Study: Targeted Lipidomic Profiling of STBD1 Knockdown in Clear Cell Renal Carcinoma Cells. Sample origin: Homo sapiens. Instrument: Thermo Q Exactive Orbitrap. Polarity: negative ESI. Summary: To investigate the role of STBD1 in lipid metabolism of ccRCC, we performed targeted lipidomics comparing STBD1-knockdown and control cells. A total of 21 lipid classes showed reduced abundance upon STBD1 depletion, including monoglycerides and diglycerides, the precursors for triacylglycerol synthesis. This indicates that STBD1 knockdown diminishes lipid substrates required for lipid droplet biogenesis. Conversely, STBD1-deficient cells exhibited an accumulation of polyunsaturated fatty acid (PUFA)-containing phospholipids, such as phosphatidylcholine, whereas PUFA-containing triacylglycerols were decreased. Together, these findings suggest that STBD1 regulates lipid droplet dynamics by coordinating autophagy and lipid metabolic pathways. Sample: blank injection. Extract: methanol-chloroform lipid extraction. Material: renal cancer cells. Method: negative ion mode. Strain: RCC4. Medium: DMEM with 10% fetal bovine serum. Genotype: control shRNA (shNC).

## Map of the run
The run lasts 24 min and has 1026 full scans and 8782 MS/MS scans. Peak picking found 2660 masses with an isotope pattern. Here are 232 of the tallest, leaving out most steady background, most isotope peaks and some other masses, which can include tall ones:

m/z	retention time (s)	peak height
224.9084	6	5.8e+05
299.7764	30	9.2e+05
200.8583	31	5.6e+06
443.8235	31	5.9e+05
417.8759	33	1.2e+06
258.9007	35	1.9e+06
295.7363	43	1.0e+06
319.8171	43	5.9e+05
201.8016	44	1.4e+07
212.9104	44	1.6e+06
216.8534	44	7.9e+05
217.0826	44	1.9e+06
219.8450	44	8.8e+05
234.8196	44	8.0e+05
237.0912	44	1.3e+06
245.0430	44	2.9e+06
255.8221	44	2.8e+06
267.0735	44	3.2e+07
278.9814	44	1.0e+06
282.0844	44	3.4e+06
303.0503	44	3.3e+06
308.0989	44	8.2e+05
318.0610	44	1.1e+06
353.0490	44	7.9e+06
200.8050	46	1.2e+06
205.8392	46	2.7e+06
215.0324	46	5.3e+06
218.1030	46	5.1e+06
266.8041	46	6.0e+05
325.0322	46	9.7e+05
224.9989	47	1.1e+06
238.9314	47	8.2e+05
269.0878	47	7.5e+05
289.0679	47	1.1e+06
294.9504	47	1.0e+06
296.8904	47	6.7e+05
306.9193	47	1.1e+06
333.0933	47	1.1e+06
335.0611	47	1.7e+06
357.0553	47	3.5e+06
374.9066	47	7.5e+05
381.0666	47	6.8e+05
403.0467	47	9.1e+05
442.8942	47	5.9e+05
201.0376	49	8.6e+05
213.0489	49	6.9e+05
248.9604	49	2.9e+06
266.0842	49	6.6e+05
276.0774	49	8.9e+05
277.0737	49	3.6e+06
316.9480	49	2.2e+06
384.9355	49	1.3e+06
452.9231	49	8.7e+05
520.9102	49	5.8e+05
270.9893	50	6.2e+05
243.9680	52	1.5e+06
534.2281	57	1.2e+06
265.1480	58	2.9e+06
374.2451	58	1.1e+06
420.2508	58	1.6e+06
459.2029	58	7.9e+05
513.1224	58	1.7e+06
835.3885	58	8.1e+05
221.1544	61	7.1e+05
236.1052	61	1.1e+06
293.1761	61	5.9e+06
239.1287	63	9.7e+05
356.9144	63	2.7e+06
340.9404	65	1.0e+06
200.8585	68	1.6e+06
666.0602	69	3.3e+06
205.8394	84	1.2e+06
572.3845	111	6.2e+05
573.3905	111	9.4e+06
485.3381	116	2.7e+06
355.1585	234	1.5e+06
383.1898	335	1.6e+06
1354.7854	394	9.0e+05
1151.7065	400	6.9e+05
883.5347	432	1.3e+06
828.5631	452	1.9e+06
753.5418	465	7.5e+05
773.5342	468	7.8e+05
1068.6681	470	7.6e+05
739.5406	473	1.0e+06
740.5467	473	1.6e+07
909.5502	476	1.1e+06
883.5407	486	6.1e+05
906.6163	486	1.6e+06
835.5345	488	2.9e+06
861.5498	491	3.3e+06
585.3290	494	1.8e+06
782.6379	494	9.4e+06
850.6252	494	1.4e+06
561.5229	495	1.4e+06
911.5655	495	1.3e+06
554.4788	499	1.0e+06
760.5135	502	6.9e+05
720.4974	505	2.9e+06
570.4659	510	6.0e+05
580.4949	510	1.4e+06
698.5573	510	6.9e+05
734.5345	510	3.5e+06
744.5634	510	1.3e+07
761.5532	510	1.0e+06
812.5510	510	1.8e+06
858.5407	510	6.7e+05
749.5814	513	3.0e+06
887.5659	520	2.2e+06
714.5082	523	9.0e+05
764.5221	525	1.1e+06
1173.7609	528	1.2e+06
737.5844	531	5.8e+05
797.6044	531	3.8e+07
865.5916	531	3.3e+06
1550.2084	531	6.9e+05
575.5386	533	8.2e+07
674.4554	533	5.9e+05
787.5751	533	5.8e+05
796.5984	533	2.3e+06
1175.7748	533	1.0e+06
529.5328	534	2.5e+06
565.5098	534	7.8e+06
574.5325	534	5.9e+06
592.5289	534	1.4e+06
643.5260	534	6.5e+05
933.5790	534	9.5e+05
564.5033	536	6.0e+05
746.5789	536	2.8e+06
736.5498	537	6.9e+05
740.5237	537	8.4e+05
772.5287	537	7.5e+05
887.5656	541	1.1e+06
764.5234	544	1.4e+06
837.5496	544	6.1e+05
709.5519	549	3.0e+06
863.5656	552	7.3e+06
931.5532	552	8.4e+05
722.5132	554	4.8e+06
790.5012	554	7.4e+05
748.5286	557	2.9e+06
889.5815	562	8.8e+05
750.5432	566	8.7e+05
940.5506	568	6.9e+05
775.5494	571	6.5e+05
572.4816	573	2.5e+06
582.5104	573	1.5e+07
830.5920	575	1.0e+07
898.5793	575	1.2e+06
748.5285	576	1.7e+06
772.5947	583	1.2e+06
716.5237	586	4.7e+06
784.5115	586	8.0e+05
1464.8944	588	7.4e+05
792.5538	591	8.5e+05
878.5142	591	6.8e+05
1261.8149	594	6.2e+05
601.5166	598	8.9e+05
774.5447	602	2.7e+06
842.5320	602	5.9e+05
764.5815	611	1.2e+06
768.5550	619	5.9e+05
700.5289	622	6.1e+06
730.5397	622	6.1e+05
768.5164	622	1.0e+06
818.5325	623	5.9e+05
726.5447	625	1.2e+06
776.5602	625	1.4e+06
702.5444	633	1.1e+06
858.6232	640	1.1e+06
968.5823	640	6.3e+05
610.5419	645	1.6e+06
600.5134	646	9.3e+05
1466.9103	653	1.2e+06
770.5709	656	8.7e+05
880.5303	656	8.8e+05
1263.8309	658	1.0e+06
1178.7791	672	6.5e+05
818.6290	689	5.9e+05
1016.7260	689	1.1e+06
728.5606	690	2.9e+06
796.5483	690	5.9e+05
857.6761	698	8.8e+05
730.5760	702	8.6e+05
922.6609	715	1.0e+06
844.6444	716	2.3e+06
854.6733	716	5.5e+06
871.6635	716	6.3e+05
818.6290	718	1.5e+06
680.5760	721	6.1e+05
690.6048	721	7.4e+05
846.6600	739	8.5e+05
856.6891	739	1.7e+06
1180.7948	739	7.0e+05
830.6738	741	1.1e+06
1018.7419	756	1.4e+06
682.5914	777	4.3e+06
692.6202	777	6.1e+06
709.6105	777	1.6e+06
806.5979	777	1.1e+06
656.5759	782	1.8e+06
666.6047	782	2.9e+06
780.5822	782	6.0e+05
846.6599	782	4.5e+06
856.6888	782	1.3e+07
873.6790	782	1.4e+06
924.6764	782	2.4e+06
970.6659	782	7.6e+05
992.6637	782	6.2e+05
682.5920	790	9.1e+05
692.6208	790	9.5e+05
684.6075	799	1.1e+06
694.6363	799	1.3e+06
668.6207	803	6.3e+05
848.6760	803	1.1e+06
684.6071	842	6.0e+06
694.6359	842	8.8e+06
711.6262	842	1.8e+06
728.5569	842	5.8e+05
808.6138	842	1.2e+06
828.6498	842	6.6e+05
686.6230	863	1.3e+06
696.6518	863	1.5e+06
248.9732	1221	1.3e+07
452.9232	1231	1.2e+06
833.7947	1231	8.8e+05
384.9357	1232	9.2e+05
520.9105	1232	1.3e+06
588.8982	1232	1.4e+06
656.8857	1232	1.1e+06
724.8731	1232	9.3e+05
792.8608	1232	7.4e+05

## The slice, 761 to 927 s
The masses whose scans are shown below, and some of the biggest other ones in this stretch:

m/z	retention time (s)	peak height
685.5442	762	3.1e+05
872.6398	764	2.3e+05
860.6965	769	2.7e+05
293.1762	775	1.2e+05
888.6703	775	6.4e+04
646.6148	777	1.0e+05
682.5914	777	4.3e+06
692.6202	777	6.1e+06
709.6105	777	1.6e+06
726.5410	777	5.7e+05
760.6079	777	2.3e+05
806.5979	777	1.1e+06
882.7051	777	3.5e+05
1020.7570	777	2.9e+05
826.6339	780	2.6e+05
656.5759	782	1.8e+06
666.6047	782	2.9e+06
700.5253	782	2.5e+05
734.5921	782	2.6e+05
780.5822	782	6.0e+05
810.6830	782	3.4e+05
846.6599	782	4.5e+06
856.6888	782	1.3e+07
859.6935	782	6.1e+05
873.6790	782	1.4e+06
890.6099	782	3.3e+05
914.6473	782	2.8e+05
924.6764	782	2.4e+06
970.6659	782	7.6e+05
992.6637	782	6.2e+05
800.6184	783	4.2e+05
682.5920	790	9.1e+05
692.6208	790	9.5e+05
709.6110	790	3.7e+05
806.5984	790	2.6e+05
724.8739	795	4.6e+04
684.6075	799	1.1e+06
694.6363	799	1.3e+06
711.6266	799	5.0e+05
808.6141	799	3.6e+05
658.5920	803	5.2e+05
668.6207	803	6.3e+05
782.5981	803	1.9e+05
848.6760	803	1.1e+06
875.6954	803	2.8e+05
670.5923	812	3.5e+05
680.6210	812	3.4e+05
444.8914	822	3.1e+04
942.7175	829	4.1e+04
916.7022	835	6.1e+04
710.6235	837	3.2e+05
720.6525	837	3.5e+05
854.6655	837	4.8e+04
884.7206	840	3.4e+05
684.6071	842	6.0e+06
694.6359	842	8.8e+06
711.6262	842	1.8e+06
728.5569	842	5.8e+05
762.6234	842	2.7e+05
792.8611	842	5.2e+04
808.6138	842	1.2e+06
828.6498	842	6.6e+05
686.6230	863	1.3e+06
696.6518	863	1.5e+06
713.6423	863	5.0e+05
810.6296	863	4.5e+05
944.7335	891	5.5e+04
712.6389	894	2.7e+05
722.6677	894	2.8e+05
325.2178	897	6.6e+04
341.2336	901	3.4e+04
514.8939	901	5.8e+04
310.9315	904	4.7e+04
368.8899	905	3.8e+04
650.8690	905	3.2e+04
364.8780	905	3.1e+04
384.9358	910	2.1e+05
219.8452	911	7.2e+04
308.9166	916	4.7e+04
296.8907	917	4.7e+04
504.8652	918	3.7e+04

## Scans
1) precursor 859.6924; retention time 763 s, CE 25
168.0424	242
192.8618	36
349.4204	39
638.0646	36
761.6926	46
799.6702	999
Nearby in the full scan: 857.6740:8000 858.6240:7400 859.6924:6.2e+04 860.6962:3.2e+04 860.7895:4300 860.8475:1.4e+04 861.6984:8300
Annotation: Lipid: SM 42:1;O2 (C47H95N2O6P, [M+HCOO]-).
Peak assignments:
- 799.6702: C46H92N2O6P-
- 168.0424: C4H11NO4P-

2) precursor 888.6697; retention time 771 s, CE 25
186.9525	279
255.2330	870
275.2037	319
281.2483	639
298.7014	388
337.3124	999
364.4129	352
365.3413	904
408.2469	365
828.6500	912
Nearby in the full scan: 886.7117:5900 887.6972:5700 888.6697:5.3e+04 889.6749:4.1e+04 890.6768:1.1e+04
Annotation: phosphatidylcholine; PC 16:0_24:1; C48H94NO8P; [M+HCOO]-.
Peak assignments:
- 828.6500: C47H91NO8P-
- 365.3413: C24H45O2-
- 281.2483: C18H33O2-
- 255.2330: C16H31O2-

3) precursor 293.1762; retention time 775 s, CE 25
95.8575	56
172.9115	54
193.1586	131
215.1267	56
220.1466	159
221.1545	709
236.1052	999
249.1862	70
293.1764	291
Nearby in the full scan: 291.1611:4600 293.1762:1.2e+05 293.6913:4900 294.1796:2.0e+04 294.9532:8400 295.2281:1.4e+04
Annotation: Composition C17H25O4-; not identified further. Estimated probability 1.00.
Peak assignments:
- 293.1764: C17H25O4- precursor
- 249.1862: C16H25O2-
- 236.1052: C13H16O4-•
- 221.1545: C14H21O2-
- 220.1466: C14H20O2-•

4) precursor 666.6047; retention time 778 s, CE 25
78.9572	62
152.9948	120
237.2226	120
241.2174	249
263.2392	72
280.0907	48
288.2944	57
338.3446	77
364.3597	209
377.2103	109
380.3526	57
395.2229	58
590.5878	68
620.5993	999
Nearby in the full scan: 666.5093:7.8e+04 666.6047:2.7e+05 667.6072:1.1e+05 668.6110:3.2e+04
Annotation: Composition C41H80NO5-; not identified further. Estimated probability 1.00. Likely class: Sphingolipids.
Peak assignments:
- 620.5993: C40H78NO3-
- 590.5878: C39H76NO2-
- 380.3526: C24H46NO2-
- 241.2174: C15H29O2-
- 237.2226: C16H29O-

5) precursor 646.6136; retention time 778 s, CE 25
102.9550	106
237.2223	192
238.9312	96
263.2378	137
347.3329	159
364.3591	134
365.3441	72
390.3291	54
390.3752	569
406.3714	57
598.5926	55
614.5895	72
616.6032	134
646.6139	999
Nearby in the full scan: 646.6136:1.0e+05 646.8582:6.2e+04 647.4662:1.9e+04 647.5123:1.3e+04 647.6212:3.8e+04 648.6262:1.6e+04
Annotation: Composition C42H80NO3-; not identified further.

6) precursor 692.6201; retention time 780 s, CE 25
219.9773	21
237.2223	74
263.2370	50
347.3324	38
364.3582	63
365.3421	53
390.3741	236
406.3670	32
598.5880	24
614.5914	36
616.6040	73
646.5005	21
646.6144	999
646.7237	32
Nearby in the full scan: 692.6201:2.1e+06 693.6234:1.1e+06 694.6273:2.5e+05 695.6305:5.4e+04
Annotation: Comes out with scan 5, and together they fit one molecule, C42H81NO3, as [M-H]- there and [M+HCOO]- here. The ion is then C43H82NO5-.
Peak assignments:
- 646.6144: C42H80NO3-
- 616.6040: C41H78NO2-
- 390.3741: C26H48NO-
- 365.3421: C24H45O2-
- 364.3582: C24H46NO-
- 263.2370: C18H31O-
- 237.2223: C16H29O-

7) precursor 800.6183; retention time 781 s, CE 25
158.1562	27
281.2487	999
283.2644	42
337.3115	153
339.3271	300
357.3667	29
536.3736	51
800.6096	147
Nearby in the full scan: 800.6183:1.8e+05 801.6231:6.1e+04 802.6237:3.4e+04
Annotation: Likely formula C45H88NO8P ([M-H]-, ion C45H87NO8P-). Estimated probability 0.99. Likely class: Glycerophospholipids.
Peak assignments:
- 800.6096: C45H87NO8P- precursor
- 339.3271: C22H43O2-
- 337.3115: C22H41O2-
- 283.2644: C18H35O2-
- 281.2487: C18H33O2-

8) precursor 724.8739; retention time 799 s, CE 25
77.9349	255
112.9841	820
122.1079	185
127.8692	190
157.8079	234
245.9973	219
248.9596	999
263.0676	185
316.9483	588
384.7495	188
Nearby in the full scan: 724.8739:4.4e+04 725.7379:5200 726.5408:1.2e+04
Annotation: Reads as salt cluster ion (C11H7O18F6Na8-). A better scan would help confirm this. Estimated probability 0.85.

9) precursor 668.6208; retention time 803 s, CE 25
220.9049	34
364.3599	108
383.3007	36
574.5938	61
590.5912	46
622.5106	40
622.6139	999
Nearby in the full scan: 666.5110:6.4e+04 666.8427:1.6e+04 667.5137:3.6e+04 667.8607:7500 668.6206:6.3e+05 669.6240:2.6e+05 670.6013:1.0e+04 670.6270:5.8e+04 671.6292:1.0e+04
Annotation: Composition C41H82NO5-; not identified further. Estimated probability 1.00. Likely class: Sphingolipids.
Peak assignments:
- 622.6139: C40H80NO3-
- 574.5938: C39H76NO-

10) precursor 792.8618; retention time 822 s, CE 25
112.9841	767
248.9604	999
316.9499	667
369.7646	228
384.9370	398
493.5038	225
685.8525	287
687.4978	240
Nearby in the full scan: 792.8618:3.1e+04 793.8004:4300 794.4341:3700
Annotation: Reads as salt cluster ion (C12H8O20F6Na9-). Estimated probability 0.64.

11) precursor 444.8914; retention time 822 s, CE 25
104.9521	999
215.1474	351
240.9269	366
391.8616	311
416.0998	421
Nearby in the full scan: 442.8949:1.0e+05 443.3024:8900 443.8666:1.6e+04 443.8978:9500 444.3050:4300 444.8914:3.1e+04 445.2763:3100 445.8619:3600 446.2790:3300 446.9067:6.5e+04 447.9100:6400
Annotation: Likely inorganic or metal-containing ion. Estimated probability 0.65.

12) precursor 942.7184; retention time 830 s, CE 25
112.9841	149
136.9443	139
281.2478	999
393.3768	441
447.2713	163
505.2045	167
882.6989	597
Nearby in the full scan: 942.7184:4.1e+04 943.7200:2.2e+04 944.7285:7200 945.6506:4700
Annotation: Likely formula C52H100NO8P ([M+HCOO]-, ion C53H101NO10P-).

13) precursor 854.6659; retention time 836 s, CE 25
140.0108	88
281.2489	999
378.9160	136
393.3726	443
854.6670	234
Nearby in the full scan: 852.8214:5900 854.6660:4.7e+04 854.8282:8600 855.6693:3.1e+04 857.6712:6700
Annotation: Composition C49H93NO8P-; not identified further. Estimated probability 0.99. Likely class: Glycerophospholipids.
Peak assignments:
- 854.6670: C49H93NO8P- precursor
- 393.3726: C26H49O2-
- 281.2489: C18H33O2-
- 140.0108: C2H7NO4P-

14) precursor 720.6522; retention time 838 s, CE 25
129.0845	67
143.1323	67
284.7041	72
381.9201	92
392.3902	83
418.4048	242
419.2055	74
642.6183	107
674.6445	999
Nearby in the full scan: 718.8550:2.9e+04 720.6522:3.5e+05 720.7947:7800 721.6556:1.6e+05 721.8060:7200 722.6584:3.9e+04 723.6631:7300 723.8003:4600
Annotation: Composition C45H86NO5-; not identified further. Estimated probability 1.00. Likely class: Sphingolipids.
Peak assignments:
- 674.6445: C44H84NO3-
- 642.6183: C43H80NO2-
- 418.4048: C28H52NO-
- 392.3902: C26H50NO-

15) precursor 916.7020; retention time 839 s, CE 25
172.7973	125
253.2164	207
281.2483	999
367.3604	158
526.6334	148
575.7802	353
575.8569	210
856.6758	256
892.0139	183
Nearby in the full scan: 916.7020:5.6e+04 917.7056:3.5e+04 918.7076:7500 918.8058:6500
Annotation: Likely the lipid PC 42:1 (C50H98NO8P, [M+HCOO]-).

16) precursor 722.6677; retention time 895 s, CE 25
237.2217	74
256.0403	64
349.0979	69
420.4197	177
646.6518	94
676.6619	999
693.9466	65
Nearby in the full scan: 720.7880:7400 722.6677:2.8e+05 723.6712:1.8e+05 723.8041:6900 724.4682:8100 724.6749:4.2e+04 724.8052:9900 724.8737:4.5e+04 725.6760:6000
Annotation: Composition C45H88NO5-; not identified further. Estimated probability 1.00. Likely class: Sphingolipids.
Peak assignments:
- 676.6619: C44H86NO3-
- 646.6518: C43H84NO2-
- 420.4197: C28H54NO-
- 237.2217: C16H29O-

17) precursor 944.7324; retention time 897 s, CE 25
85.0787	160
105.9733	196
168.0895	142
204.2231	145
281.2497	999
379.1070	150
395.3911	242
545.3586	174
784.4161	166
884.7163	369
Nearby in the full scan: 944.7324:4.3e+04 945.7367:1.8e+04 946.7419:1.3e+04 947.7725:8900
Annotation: Composition C53H103NO10P-; not identified further.

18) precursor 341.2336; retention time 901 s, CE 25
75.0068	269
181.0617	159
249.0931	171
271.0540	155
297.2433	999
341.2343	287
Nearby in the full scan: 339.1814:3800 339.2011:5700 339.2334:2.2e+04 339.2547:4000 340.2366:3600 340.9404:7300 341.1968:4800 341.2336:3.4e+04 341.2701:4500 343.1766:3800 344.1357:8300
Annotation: Composition C19H33O5-; not identified further. Estimated probability 0.93.
Peak assignments:
- 341.2343: C19H33O5- precursor
- 297.2433: C18H33O3-

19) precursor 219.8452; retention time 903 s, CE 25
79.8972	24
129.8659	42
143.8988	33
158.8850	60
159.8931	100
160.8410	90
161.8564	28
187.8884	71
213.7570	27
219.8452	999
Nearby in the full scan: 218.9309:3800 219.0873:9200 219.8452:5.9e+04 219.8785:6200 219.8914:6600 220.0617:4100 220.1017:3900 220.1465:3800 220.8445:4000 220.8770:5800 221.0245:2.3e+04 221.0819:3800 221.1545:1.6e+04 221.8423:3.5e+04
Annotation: Likely inorganic or metal-containing ion. Estimated probability 0.80.

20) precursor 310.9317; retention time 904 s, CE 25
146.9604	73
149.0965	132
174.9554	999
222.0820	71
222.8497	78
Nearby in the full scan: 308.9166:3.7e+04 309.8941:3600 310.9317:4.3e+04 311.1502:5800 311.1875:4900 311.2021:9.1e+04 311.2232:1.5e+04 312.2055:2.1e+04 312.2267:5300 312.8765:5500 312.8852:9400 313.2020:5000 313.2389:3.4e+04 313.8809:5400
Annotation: Likely inorganic or metal-containing ion. Estimated probability 0.65. The spectrum may be mixed.

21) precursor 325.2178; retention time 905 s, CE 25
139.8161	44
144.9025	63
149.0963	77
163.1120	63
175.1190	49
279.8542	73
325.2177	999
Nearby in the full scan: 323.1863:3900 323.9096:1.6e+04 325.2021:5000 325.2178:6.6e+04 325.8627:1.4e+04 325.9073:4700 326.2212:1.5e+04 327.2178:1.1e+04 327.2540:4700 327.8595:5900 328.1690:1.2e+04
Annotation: Composition C22H29O2-; not identified further. A better scan would help confirm this.

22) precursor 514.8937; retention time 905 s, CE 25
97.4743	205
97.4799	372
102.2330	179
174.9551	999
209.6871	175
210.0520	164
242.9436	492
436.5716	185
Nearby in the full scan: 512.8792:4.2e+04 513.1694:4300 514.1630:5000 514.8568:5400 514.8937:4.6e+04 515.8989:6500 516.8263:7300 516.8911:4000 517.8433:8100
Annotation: Likely inorganic or metal-containing ion. A better scan would help confirm this. Estimated probability 0.78.

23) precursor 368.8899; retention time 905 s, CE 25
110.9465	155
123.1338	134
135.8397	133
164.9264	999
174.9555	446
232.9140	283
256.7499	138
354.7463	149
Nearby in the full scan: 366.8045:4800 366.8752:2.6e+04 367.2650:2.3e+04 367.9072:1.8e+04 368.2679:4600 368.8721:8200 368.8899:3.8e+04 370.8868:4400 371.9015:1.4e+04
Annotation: Likely inorganic or metal-containing ion. Estimated probability 0.80.

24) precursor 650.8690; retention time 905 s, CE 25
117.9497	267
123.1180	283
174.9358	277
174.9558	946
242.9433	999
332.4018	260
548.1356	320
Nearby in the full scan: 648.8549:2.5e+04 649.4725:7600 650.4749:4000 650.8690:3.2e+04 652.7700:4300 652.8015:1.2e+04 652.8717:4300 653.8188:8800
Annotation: Likely inorganic or metal-containing ion. Estimated probability 0.65.

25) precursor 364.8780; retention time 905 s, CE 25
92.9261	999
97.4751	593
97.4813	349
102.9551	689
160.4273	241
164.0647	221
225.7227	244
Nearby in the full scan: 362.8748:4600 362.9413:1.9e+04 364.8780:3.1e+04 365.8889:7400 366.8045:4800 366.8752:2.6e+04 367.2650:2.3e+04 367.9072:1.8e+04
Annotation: Likely inorganic or metal-containing ion. A better scan would help confirm this. Estimated probability 0.78.

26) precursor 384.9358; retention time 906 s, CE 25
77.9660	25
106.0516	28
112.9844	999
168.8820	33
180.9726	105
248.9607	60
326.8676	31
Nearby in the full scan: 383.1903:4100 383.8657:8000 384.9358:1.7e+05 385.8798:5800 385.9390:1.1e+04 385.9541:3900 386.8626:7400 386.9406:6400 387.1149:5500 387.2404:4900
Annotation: Reads as salt cluster ion (C6O6F9Na2-). Estimated probability 0.96.

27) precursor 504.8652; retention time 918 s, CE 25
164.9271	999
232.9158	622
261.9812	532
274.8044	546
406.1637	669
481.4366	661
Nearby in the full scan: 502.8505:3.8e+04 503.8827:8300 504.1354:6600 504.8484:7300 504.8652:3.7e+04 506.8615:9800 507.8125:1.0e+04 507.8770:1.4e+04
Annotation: Likely inorganic or metal-containing ion. Estimated probability 0.65.

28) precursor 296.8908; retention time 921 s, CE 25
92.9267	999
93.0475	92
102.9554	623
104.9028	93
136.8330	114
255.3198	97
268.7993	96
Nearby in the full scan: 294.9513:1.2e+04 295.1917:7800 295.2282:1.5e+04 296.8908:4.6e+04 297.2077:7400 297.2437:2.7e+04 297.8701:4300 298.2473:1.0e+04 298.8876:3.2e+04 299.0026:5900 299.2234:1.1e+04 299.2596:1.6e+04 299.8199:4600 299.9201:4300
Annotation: Likely inorganic or metal-containing ion. Estimated probability 0.65.

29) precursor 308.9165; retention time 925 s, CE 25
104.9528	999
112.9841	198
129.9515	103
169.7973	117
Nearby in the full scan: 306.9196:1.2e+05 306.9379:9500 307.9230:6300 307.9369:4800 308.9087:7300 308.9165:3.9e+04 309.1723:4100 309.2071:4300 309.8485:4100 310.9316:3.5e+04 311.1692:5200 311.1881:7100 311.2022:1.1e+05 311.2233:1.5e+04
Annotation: Likely inorganic or metal-containing ion. Estimated probability 0.65.

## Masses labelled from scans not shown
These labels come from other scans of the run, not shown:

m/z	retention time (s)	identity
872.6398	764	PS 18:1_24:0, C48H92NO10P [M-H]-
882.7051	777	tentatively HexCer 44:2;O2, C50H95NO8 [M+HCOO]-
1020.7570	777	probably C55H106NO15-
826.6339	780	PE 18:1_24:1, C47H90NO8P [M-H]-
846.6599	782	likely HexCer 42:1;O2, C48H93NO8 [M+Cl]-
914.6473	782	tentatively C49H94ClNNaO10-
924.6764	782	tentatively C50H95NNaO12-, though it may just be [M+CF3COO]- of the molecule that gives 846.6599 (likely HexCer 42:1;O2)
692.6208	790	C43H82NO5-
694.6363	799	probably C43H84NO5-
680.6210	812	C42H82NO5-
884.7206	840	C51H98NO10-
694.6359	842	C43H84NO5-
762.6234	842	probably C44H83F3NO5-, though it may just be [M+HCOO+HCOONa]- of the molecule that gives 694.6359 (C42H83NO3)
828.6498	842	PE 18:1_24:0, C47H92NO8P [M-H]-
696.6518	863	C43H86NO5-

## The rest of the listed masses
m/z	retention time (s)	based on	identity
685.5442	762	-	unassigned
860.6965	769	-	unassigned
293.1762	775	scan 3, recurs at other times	C17H25O4- (perhaps background, or a peak's tail)
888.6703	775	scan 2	PC 16:0_24:1, C48H94NO8P [M+HCOO]-
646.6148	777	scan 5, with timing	probably [M-H]- of the molecule that gives 692.6202 (C42H81NO3)
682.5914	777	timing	probably [M+Cl]- of the molecule that gives 692.6202 (C42H81NO3)
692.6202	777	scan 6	C43H82NO5-, which with 646.6148, 682.5914, 709.6105 and 760.6079 fits [M+HCOO]- of C42H81NO3
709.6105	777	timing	probably [M+NO3]- of the molecule that gives 692.6202 (C42H81NO3)
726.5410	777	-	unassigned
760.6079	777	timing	probably [M+HCOO+HCOONa]- of the molecule that gives 692.6202 (C42H81NO3)
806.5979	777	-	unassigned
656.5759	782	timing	probably [M+Cl]- of the molecule that gives 666.6047 (C40H79NO3)
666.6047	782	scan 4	C41H80NO5-, which with 656.5759 and 734.5921 fits [M+HCOO]- of C40H79NO3
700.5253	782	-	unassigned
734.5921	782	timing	probably [M+HCOO+HCOONa]- of the molecule that gives 666.6047 (C40H79NO3)
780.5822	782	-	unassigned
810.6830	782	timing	probably [M-H]- of the molecule that gives 846.6599 (likely HexCer 42:1;O2)
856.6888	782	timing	probably [M+HCOO]- of the molecule that gives 846.6599 (likely HexCer 42:1;O2)
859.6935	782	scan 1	SM 42:1;O2, C47H95N2O6P [M+HCOO]-
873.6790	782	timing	probably [M+NO3]- of the molecule that gives 846.6599 (likely HexCer 42:1;O2)
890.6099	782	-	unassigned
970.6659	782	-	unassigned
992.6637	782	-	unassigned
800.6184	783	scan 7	probably C45H88NO8P [M-H]-
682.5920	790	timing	probably [M+Cl]- of the molecule that gives 692.6208 (C42H81NO3)
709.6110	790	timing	probably [M+NO3]- of the molecule that gives 692.6208 (C42H81NO3)
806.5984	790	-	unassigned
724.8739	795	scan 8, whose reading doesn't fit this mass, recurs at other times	unassigned (perhaps background, or a peak's tail)
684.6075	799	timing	probably [M+Cl]- of the molecule that gives 694.6363 (C42H83NO3)
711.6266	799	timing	probably [M+NO3]- of the molecule that gives 694.6363 (C42H83NO3)
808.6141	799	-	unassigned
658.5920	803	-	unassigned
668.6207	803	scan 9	C41H82NO5-
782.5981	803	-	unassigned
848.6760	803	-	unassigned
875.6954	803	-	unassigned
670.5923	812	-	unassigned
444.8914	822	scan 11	probably an inorganic or metal-containing ion
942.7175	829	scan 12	probably C52H100NO8P [M+HCOO]-
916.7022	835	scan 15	likely PC 42:1, C50H98NO8P [M+HCOO]-
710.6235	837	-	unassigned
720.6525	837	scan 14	C45H86NO5-
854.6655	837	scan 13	C49H93NO8P-
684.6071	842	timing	probably [M+Cl]- of the molecule that gives 694.6359 (C42H83NO3)
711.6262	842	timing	probably [M+NO3]- of the molecule that gives 694.6359 (C42H83NO3)
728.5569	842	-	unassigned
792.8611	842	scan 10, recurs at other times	probably a salt cluster ion (perhaps background, or a peak's tail)
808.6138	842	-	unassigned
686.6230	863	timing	probably [M+Cl]- of the molecule that gives 696.6518 (C42H85NO3)
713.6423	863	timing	probably [M+NO3]- of the molecule that gives 696.6518 (C42H85NO3)
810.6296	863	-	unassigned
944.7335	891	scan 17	probably C53H103NO10P-
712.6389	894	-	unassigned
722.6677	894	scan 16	C45H88NO5-
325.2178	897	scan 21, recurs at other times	probably C22H29O2- (perhaps background, or a peak's tail)
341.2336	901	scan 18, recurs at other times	C19H33O5- (perhaps background, or a peak's tail)
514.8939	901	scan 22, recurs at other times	probably an inorganic or metal-containing ion (perhaps background, or a peak's tail)
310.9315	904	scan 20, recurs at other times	probably an inorganic or metal-containing ion (perhaps background, or a peak's tail)
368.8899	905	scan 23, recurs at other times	probably an inorganic or metal-containing ion (perhaps background, or a peak's tail)
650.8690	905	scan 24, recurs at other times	probably an inorganic or metal-containing ion (perhaps background, or a peak's tail)
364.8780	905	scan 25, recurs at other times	probably an inorganic or metal-containing ion (perhaps background, or a peak's tail)
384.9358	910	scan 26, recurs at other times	probably a salt cluster ion (perhaps background, or a peak's tail)
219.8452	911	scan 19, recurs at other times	probably an inorganic or metal-containing ion (perhaps background, or a peak's tail)
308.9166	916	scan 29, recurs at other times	probably an inorganic or metal-containing ion (perhaps background, or a peak's tail)
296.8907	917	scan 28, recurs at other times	probably an inorganic or metal-containing ion (perhaps background, or a peak's tail)
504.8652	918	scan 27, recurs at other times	probably an inorganic or metal-containing ion (perhaps background, or a peak's tail)

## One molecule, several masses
- At 777 s, 5 masses probably come from one molecule, C42H81NO3: 692.6202 [M+HCOO]-, 646.6148 [M-H]-, 682.5914 [M+Cl]-, 709.6105 [M+NO3]- and 760.6079 [M+HCOO+HCOONa]-.
- At 782 s, 4 masses probably come from one molecule, likely HexCer 42:1;O2 (C48H93NO8): 846.6599 [M+Cl]-, 810.6830 [M-H]-, 856.6888 [M+HCOO]- and 873.6790 [M+NO3]-.
- At 782 s, 3 masses probably come from one molecule, C40H79NO3: 666.6047 [M+HCOO]-, 656.5759 [M+Cl]- and 734.5921 [M+HCOO+HCOONa]-.
- At 790 s, 3 masses probably come from one molecule, C42H81NO3: 692.6208 [M+HCOO]-, 682.5920 [M+Cl]- and 709.6110 [M+NO3]-.
- At 799 s, 3 masses probably come from one molecule, C42H83NO3: 694.6363 [M+HCOO]-, 684.6075 [M+Cl]- and 711.6266 [M+NO3]-.
- At 842 s, 3 masses probably come from one molecule, C42H83NO3: 694.6359 [M+HCOO]-, 684.6071 [M+Cl]- and 711.6262 [M+NO3]-.
- At 863 s, 3 masses probably come from one molecule, C42H85NO3: 696.6518 [M+HCOO]-, 686.6230 [M+Cl]- and 713.6423 [M+NO3]-.